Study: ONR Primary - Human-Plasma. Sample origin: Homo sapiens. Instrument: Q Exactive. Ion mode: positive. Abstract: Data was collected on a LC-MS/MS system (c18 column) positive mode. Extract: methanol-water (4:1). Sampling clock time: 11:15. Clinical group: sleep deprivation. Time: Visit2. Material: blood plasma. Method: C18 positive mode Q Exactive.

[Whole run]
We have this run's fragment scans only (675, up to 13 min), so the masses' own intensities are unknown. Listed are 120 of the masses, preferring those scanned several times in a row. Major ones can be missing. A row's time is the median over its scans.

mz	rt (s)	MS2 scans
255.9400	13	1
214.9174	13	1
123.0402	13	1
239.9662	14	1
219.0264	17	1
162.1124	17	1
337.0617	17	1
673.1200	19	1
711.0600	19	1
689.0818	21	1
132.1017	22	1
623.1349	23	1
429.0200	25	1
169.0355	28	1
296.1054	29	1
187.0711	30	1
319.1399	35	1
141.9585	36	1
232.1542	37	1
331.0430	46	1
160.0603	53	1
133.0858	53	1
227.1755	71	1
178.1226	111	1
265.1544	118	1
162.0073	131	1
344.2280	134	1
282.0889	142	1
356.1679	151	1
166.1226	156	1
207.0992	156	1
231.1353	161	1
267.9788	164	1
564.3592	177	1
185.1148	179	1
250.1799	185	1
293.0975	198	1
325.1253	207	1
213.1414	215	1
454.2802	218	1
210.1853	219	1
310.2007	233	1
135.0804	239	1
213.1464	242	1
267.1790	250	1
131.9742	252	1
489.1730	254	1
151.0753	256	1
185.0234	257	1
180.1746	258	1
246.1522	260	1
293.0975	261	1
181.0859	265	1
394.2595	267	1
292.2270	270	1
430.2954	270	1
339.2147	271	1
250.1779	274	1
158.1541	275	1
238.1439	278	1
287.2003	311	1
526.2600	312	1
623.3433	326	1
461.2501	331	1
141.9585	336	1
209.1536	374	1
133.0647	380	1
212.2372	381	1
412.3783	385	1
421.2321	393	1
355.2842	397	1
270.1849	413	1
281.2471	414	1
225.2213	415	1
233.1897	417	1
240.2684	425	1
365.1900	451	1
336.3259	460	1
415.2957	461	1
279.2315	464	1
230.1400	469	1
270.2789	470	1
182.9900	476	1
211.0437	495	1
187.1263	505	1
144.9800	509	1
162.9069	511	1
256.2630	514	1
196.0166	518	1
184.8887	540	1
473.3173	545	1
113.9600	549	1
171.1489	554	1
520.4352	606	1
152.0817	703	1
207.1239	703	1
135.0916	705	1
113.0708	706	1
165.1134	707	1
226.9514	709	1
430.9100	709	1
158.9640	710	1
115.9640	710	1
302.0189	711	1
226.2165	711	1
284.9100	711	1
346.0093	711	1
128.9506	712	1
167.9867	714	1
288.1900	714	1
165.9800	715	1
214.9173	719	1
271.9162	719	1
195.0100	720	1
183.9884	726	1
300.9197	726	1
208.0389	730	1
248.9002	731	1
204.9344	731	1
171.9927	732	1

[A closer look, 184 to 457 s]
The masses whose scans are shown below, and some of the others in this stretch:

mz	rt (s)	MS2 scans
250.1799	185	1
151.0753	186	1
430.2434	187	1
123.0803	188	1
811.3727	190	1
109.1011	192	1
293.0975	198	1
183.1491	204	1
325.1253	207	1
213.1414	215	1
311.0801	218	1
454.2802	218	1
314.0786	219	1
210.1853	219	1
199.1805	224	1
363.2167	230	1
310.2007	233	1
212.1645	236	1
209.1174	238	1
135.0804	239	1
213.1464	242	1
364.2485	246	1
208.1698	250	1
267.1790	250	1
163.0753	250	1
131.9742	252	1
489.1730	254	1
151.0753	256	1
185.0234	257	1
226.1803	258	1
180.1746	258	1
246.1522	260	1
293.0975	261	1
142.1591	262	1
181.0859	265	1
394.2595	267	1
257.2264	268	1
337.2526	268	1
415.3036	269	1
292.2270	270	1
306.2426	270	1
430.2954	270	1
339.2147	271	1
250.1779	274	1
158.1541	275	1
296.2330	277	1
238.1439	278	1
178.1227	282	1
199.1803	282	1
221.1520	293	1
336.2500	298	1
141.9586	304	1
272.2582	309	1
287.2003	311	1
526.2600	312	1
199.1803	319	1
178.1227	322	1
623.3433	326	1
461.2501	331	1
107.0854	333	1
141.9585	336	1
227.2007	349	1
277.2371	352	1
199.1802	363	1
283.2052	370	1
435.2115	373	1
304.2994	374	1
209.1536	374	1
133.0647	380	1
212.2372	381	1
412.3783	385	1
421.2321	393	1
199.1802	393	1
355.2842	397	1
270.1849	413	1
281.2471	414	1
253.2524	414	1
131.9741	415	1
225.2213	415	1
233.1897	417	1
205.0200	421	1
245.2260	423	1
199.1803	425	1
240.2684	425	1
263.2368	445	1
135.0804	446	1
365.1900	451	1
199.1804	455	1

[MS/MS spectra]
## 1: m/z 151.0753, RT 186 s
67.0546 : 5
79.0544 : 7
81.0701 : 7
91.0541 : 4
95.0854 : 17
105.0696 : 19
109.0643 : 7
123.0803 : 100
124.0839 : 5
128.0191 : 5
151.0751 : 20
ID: Assigned product ions: 123.0803 C8H11O+, 109.0643 C7H9O+, 105.0696 C8H9+, 95.0854 C7H11+, 81.0701 C6H9+, 79.0544 C6H7+. The ion is C9H11O2+.

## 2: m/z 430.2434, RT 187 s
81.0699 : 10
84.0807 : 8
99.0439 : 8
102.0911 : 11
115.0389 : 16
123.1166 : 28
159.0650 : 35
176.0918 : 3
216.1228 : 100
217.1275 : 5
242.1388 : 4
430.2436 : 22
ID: Fragments: 216.1228 C10H18NO4+, 159.0650 C7H11O4+, 123.1166 C9H15+, 115.0389 C5H7O3+, 102.0911 C5H12NO+, 81.0699 C6H9+. The ion is C21H36NO8+. Likely class: Carboxylic acids and derivatives.

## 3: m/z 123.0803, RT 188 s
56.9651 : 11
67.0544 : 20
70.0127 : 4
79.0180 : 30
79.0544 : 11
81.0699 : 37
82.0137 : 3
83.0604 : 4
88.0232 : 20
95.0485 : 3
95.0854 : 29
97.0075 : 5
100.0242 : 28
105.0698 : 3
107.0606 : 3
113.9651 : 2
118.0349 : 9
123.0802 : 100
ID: Peaks explained: 95.0854 C7H11+, 81.0699 C6H9+, 79.0180 C5H3O+, 67.0544 C5H7+. C8H11O+; most likely C8H10O as [M+H]+. No structure assigned.
Ranked candidates for C8H10O [M+H]+: 0.06 4-Ethylphenol, CCc1ccc(O)cc1; 0.05 1-Phenylethanol, CC(O)c1ccccc1; 0.04 2-Methylbenzyl alcohol, Cc1ccccc1CO; 0.03 2,6-Xylenol, Cc1cccc(C)c1O; 0.82 something else

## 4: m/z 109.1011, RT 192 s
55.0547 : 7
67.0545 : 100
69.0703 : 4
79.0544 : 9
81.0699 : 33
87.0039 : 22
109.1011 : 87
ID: Fragments: 81.0699 C6H9+, 79.0544 C6H7+, 67.0545 C5H7+. The ion is C8H13+.

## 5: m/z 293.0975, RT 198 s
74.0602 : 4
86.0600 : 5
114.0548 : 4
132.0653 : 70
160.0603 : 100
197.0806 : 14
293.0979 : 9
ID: Fragment formulas: 160.0603 C6H10NO4+, 132.0653 C5H10NO3+, 114.0548 C5H8NO2+, 86.0600 C4H8NO+. Putatively EDTA (C10H16N2O8, [M+H]+): C(C(=O)O)N(CCN(CC(=O)O)CC(=O)O)CC(=O)O Isomers are not excluded. Compound class: Organic acids and derivatives > Carboxylic acids and derivatives.

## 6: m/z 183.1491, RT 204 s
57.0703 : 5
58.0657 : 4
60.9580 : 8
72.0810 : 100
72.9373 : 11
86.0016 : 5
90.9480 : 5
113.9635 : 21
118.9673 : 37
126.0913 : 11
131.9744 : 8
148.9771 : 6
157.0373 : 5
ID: Peaks explained: 126.0913 C7H12NO+, 72.0810 C4H10N+, 57.0703 C4H9+. The ion is C10H19N2O+.

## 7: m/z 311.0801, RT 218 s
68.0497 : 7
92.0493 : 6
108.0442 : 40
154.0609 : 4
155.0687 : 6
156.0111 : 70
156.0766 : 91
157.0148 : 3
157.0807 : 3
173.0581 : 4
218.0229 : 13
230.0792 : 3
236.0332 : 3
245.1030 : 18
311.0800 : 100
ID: Peaks explained: 156.0766 C6H10N3O2+, 156.0111 C6H6NO2S+. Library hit: Sulfadimethoxine; C12H14N4O4S; [M+H]+; S(=O)(=O)(Nc1cc(OC)nc(OC)n1)c1ccc(N)cc1. The isomer Sulfadoxine (COc1ncnc(NS(=O)(=O)c2ccc(N)cc2)c1OC) fits about as well. Compound class: Benzenoids > Benzene and substituted derivatives.

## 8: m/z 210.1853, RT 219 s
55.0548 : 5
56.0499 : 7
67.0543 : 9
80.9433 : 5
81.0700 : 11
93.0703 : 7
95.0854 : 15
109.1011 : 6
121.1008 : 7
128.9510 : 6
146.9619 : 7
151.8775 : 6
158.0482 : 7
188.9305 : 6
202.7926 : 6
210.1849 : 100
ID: Peaks explained: 95.0854 C7H11+, 81.0700 C6H9+. The ion is C13H24NO+.
Ranked candidates for C13H23NO [M+H]+: 0.12 N-prop-2-ynyldecanamide, C#CCNC(=O)CCCCCCCCC; 0.88 something else

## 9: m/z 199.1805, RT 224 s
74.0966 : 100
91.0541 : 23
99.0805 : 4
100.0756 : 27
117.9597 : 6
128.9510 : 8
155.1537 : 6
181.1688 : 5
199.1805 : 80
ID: C11H23N2O+; most likely C11H22N2O as [M+H]+. No structure assigned. Likely class: Organic carbonic acids and derivatives.
Ranked candidates for C11H22N2O [M+H]+: 0.20 3-cyclohexyl-1,1-diethylurea, CCN(CC)C(=O)NC1CCCCC1; 0.80 something else

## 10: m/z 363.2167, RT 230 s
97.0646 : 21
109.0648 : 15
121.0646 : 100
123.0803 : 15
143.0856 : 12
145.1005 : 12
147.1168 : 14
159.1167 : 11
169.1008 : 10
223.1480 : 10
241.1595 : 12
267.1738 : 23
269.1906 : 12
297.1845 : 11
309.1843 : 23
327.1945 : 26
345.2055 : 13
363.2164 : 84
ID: Neutral losses: H4O2 (two waters) to 327.1945. Hydrocortisone, C21H30O5, [M+H]+, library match (level 2). SMILES C1CC2C(C(O)CC3(C)C2CCC3(O)C(=O)CO)C2(C)CCC(=O)C=C12. Compound class: Lipids and lipid-like molecules > Steroids and steroid derivatives.

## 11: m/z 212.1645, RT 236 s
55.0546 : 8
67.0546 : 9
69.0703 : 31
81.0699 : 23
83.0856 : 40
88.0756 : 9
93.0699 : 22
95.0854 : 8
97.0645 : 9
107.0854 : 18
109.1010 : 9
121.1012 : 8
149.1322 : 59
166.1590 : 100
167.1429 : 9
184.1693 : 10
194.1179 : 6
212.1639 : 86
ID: Assigned ions: 166.1590 C11H20N+, 149.1322 C11H17+. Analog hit: Dodecanedioic acid | O=C(O)CCCCCCCCCCC(=O)O | [M+H-H2O]+ | delta -0.9840 | +HN -O. (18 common, 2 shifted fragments) Ion formula C12H22NO2+. The formula is firmer than the structure.

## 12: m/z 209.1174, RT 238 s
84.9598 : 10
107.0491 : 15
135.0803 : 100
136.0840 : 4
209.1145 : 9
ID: Assigned product ions: 135.0803 C9H11O+, 107.0491 C7H7O+. The ion is C12H17O3+.

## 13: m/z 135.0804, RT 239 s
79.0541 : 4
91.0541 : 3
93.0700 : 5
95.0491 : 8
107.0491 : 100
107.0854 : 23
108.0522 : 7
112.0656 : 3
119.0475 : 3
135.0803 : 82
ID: Assigned product ions: 107.0854 C8H11+, 107.0491 C7H7O+, 95.0491 C6H7O+. The ion is C9H11O+.

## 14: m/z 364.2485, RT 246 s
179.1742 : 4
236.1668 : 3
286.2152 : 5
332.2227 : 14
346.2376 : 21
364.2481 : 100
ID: Peaks explained: 346.2376 C21H32NO3+, 332.2227 C20H30NO3+. The ion is C21H34NO4+.
Ranked candidates for C21H33NO4 [M+H]+: 0.07 Cardiopetalidine, CCN1CC2(C)CCC(O)C34C5CC6CCC(O)(C5C6O)C(O)(CC23)C14; 0.04 CC#CCC(C)C(O)C=CC1CCC(=O)N1CCCCCCC(=O)OC; 0.03 CCCCCC(O)C=CC1CCCC(=O)N1CC#CCCCC(=O)OC; 0.86 something else

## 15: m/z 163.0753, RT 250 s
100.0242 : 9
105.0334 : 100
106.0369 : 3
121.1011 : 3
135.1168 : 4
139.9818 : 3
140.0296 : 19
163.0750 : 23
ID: The ion is C10H11O2+.
Ranked candidates: 0.05 3-hydroxypropyl benzoate, O=C(OCCCO)c1ccccc1 as [M+H-H2O]+; 0.05 Benzoylacetone, CC(=O)CC(=O)c1ccccc1 as [M+H]+; 0.04 Allyl benzoate, C=CCOC(=O)c1ccccc1 as [M+H]+; 0.86 something else

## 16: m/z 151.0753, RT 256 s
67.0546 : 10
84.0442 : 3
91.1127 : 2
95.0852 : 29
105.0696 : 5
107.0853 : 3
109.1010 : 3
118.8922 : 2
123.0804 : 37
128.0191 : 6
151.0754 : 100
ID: Fragments: 123.0804 C8H11O+, 95.0852 C7H11+. The ion is C9H11O2+.

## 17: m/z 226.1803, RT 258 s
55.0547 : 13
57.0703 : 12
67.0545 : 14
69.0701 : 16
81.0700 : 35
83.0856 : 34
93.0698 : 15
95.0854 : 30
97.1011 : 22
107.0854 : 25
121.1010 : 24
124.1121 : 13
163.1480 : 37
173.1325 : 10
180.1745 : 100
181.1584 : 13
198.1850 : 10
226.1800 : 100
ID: Fragment formulas: 180.1745 C12H22N+, 163.1480 C12H19+, 107.0854 C8H11+, 95.0854 C7H11+, 83.0856 C6H11+, 81.0700 C6H9+. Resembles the [M+H-H2O]+ spectrum of FA 13:1;O2 (m/z 227.1642); the precursor differs by +HN -O. 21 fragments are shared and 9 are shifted. Ion formula C13H24NO2+. Probably O replaced by NH (such as acid to amide); the site is not known. The scaffold is a hypothesis.

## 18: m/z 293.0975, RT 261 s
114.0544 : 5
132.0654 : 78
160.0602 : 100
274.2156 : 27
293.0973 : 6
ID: Assigned ions: 160.0602 C6H10NO4+, 132.0654 C5H10NO3+, 114.0544 C5H8NO2+. EDTA, O=C(O)CN(CCN(CC(=O)O)CC(=O)O)CC(=O)O; C10H16N2O8, [M+H]+. No standard was run. Likely class: Carboxylic acids and derivatives.
Ranked candidates for C10H16N2O8 [M+H]+: 0.91 EDTA, O=C(O)CN(CCN(CC(=O)O)CC(=O)O)CC(=O)O; 0.09 something else

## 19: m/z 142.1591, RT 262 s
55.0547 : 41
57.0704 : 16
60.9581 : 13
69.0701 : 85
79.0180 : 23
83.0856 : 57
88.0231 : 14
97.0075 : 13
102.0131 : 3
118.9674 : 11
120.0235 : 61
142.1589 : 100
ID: Peaks explained: 83.0856 C6H11+, 69.0701 C5H9+. The ion is C9H20N+.

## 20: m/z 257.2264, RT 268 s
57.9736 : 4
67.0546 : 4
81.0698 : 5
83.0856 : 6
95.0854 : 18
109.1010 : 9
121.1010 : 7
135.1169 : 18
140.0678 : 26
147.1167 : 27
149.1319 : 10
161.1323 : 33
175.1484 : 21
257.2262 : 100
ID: Peaks explained: 161.1323 C12H17+, 147.1167 C11H15+. The ion is C19H29+.
Ranked candidates: 0.16 Androstane-3,17-diol, CC12CCC3C(CCC4CC(O)CCC43C)C1CCC2O as [M+H-2H2O]+; 0.09 CC12CCCC1C1CC=C3CC(O)CCC3(C)C1CC2 as [M+H-H2O]+; 0.09 CC12CCCC=C1CCC1C2CCC2(C)C(O)CCC12 as [M+H-H2O]+; 0.66 something else

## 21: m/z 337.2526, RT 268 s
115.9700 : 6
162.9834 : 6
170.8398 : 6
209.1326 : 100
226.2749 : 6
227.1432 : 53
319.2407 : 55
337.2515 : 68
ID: Fragment formulas: 319.2407 C24H31+, 209.1326 C16H17+. Ion formula probably C24H33O+.

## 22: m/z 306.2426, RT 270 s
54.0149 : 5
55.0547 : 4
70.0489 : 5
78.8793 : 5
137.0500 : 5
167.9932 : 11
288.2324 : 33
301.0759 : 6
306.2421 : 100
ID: The ion is C19H32NO2+.

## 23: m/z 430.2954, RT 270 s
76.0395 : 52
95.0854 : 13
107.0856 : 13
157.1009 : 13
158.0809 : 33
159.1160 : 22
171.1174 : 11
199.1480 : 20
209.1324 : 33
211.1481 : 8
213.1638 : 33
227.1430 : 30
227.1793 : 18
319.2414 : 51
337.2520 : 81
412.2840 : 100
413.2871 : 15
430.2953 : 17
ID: Putatively glycocholic acid (C26H43NO6, [M+H-2H2O]+): CC(CCC(=O)NCC(=O)O)C1CCC2C3C(O)CC4CC(O)CCC4(C)C3CC(O)C12C. Compound class: Lipids and lipid-like molecules / Steroids and steroid derivatives.

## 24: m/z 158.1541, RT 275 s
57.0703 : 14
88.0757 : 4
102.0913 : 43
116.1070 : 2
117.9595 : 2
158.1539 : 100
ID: Assigned ions: 116.1070 C6H14NO+, 102.0913 C5H12NO+, 88.0757 C4H10NO+, 57.0703 C4H9+. C9H20NO+; most likely C9H19NO as [M+H]+. No structure assigned.

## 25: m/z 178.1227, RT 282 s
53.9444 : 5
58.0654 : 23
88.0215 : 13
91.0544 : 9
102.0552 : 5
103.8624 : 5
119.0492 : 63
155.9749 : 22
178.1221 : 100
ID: Fragment formulas: 119.0492 C8H7O+, 91.0544 C7H7+, 58.0654 C3H8N+. The ion is C11H16NO+.
Ranked candidates for C11H16NO [M]+: 0.23 trimethyl(phenacyl)azanium, C[N+](C)(C)CC(=O)c1ccccc1; 0.18 (3-formylphenyl)methyl-trimethylazanium, C[N+](C)(C)Cc1cccc(C=O)c1; 0.17 (2-formylphenyl)methyl-trimethylazanium, C[N+](C)(C)Cc1ccccc1C=O; 0.04 (4-formylphenyl)methyl-trimethylazanium, C[N+](C)(C)Cc1ccc(C=O)cc1; 0.38 something else

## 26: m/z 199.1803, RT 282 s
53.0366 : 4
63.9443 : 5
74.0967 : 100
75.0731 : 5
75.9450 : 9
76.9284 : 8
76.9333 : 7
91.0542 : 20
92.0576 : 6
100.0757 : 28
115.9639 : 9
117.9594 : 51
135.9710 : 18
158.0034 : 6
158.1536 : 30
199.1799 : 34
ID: Fragments: 158.1536 C9H20NO+, 74.0967 C4H12N+. The ion is C11H23N2O+. Likely class: Organic carbonic acids and derivatives.

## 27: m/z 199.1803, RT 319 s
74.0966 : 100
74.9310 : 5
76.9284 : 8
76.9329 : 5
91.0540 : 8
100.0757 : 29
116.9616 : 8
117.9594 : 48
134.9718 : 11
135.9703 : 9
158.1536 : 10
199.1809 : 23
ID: Assigned product ions: 158.1536 C9H20NO+, 100.0757 C5H10NO+, 74.0966 C4H12N+. C11H23N2O+; most likely C11H22N2O as [M+H]+. No structure assigned. Likely class: Organic carbonic acids and derivatives.
Ranked candidates for C11H22N2O [M+H]+: 0.38 3-cyclohexyl-1,1-diethylurea, CCN(CC)C(=O)NC1CCCCC1; 0.62 something else

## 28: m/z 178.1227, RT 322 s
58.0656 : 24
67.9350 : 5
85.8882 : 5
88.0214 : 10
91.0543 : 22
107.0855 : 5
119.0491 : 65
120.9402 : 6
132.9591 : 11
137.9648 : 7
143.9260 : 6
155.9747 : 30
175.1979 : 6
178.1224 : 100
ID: Assigned product ions: 119.0491 C8H7O+, 58.0656 C3H8N+. The ion is C11H16NO+.
Ranked candidates for C11H16NO [M]+: 0.23 trimethyl(phenacyl)azanium, C[N+](C)(C)CC(=O)c1ccccc1; 0.18 (3-formylphenyl)methyl-trimethylazanium, C[N+](C)(C)Cc1cccc(C=O)c1; 0.17 (2-formylphenyl)methyl-trimethylazanium, C[N+](C)(C)Cc1ccccc1C=O; 0.04 (4-formylphenyl)methyl-trimethylazanium, C[N+](C)(C)Cc1ccc(C=O)cc1; 0.38 something else

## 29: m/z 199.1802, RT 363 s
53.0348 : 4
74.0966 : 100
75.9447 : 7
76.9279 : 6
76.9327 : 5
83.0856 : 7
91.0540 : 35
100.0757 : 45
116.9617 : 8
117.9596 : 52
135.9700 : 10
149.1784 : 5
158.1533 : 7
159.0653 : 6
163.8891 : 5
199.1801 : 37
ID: C11H23N2O+; most likely C11H22N2O as [M+H]+. No structure assigned. Likely class: Organic carbonic acids and derivatives.
Ranked candidates for C11H22N2O [M+H]+: 0.38 3-cyclohexyl-1,1-diethylurea, CCN(CC)C(=O)NC1CCCCC1; 0.62 something else

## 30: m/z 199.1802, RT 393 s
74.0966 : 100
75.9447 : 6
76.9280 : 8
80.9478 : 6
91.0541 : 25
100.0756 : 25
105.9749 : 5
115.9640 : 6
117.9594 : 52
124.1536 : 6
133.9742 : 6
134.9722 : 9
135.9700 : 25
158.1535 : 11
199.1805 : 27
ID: Assigned ions: 158.1535 C9H20NO+, 100.0756 C5H10NO+, 91.0541 C7H7+, 74.0966 C4H12N+. C11H23N2O+; most likely C11H22N2O as [M+H]+. No structure assigned. Likely class: Organic carbonic acids and derivatives.
Ranked candidates for C11H22N2O [M+H]+: 0.38 3-cyclohexyl-1,1-diethylurea, CCN(CC)C(=O)NC1CCCCC1; 0.62 something else

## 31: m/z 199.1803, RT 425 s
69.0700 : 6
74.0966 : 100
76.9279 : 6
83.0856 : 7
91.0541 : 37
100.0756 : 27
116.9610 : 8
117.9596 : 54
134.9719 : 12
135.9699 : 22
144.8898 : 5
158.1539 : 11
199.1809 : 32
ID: Peaks explained: 158.1539 C9H20NO+, 100.0756 C5H10NO+, 91.0541 C7H7+, 83.0856 C6H11+, 74.0966 C4H12N+, 69.0700 C5H9+. C11H23N2O+; most likely C11H22N2O as [M+H]+. No structure assigned. Likely class: Organic carbonic acids and derivatives.
Ranked candidates for C11H22N2O [M+H]+: 0.38 3-cyclohexyl-1,1-diethylurea, CCN(CC)C(=O)NC1CCCCC1; 0.62 something else

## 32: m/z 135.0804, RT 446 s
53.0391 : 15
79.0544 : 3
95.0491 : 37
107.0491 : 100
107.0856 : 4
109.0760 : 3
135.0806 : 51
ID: Fragment formulas: 107.0491 C7H7O+, 95.0491 C6H7O+. The ion is C9H11O+. Likely class: Phenol ethers.

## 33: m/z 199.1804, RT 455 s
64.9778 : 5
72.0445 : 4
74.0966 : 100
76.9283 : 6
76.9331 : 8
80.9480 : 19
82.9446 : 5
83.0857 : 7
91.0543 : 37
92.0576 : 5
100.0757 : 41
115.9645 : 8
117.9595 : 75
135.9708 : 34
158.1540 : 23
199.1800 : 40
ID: Assigned ions: 100.0757 C5H10NO+, 74.0966 C4H12N+. C11H23N2O+; most likely C11H22N2O as [M+H]+. No structure assigned. Likely class: Organic carbonic acids and derivatives.
Ranked candidates for C11H22N2O [M+H]+: 0.38 3-cyclohexyl-1,1-diethylurea, CCN(CC)C(=O)NC1CCCCC1; 0.62 something else

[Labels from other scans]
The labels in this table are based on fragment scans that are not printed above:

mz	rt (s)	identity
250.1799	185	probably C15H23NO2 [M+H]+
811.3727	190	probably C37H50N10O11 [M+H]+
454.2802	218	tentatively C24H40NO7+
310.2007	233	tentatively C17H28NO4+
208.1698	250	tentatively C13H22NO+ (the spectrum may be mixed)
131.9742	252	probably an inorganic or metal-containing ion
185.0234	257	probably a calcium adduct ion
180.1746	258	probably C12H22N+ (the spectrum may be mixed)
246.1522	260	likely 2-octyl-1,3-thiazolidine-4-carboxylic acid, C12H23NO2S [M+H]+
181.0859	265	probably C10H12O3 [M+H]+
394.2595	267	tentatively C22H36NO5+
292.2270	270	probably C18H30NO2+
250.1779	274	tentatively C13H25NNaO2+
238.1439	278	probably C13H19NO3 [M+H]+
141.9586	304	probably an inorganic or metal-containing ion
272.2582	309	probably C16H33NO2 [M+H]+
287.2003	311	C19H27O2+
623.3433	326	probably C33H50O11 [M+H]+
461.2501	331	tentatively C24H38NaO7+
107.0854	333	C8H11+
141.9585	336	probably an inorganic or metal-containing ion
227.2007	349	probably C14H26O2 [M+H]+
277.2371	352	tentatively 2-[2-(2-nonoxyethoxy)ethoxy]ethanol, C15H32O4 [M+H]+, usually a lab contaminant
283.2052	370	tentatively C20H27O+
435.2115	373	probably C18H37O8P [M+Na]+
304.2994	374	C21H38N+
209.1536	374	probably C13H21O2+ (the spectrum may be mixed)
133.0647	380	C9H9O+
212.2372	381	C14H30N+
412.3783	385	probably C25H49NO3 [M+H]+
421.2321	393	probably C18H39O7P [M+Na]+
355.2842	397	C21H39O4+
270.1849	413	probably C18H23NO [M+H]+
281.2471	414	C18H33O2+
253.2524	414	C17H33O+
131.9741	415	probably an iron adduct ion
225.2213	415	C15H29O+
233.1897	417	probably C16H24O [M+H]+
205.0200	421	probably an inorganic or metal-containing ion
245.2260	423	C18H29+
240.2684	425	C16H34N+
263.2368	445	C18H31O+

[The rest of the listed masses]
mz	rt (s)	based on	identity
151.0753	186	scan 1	C9H11O2+
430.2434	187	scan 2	C21H36NO8+
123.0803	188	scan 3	probably C8H10O [M+H]+
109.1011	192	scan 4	C8H13+
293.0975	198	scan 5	putatively EDTA, C10H16N2O8 [M+H]+, usually a lab contaminant
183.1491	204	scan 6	C10H19N2O+
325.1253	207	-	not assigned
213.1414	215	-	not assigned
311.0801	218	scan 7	putatively Sulfadimethoxine or an isomer, C12H14N4O4S [M+H]+, often an added standard
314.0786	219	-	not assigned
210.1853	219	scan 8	C13H24NO+
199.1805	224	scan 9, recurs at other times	probably C11H22N2O [M+H]+ (perhaps background, or a peak's tail)
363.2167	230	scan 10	putatively Hydrocortisone, C21H30O5 [M+H]+
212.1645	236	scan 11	C12H22NO2+
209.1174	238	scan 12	C12H17O3+
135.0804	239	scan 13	C9H11O+
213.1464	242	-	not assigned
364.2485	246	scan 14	C21H34NO4+
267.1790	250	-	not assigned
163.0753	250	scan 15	C10H11O2+
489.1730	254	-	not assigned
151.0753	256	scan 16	C9H11O2+
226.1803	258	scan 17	C13H24NO2+
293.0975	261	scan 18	EDTA, C10H16N2O8 [M+H]+, usually a lab contaminant
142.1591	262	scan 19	C9H20N+
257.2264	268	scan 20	C19H29+
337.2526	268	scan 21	tentatively C24H33O+
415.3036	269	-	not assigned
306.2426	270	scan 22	C19H32NO2+
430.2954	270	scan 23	putatively glycocholic acid, C26H43NO6 [M+H-2H2O]+
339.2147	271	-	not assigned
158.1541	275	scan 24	probably C9H19NO [M+H]+
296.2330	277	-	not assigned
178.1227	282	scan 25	C11H16NO+
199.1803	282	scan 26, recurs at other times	C11H23N2O+ (perhaps background, or a peak's tail)
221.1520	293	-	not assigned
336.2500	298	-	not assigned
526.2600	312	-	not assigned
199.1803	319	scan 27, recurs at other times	probably C11H22N2O [M+H]+ (perhaps background, or a peak's tail)
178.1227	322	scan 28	C11H16NO+
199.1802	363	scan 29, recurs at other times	probably C11H22N2O [M+H]+ (perhaps background, or a peak's tail)
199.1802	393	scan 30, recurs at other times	probably C11H22N2O [M+H]+ (perhaps background, or a peak's tail)
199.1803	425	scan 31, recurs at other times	probably C11H22N2O [M+H]+ (perhaps background, or a peak's tail)
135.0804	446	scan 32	C9H11O+
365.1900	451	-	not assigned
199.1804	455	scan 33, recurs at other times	probably C11H22N2O [M+H]+ (perhaps background, or a peak's tail)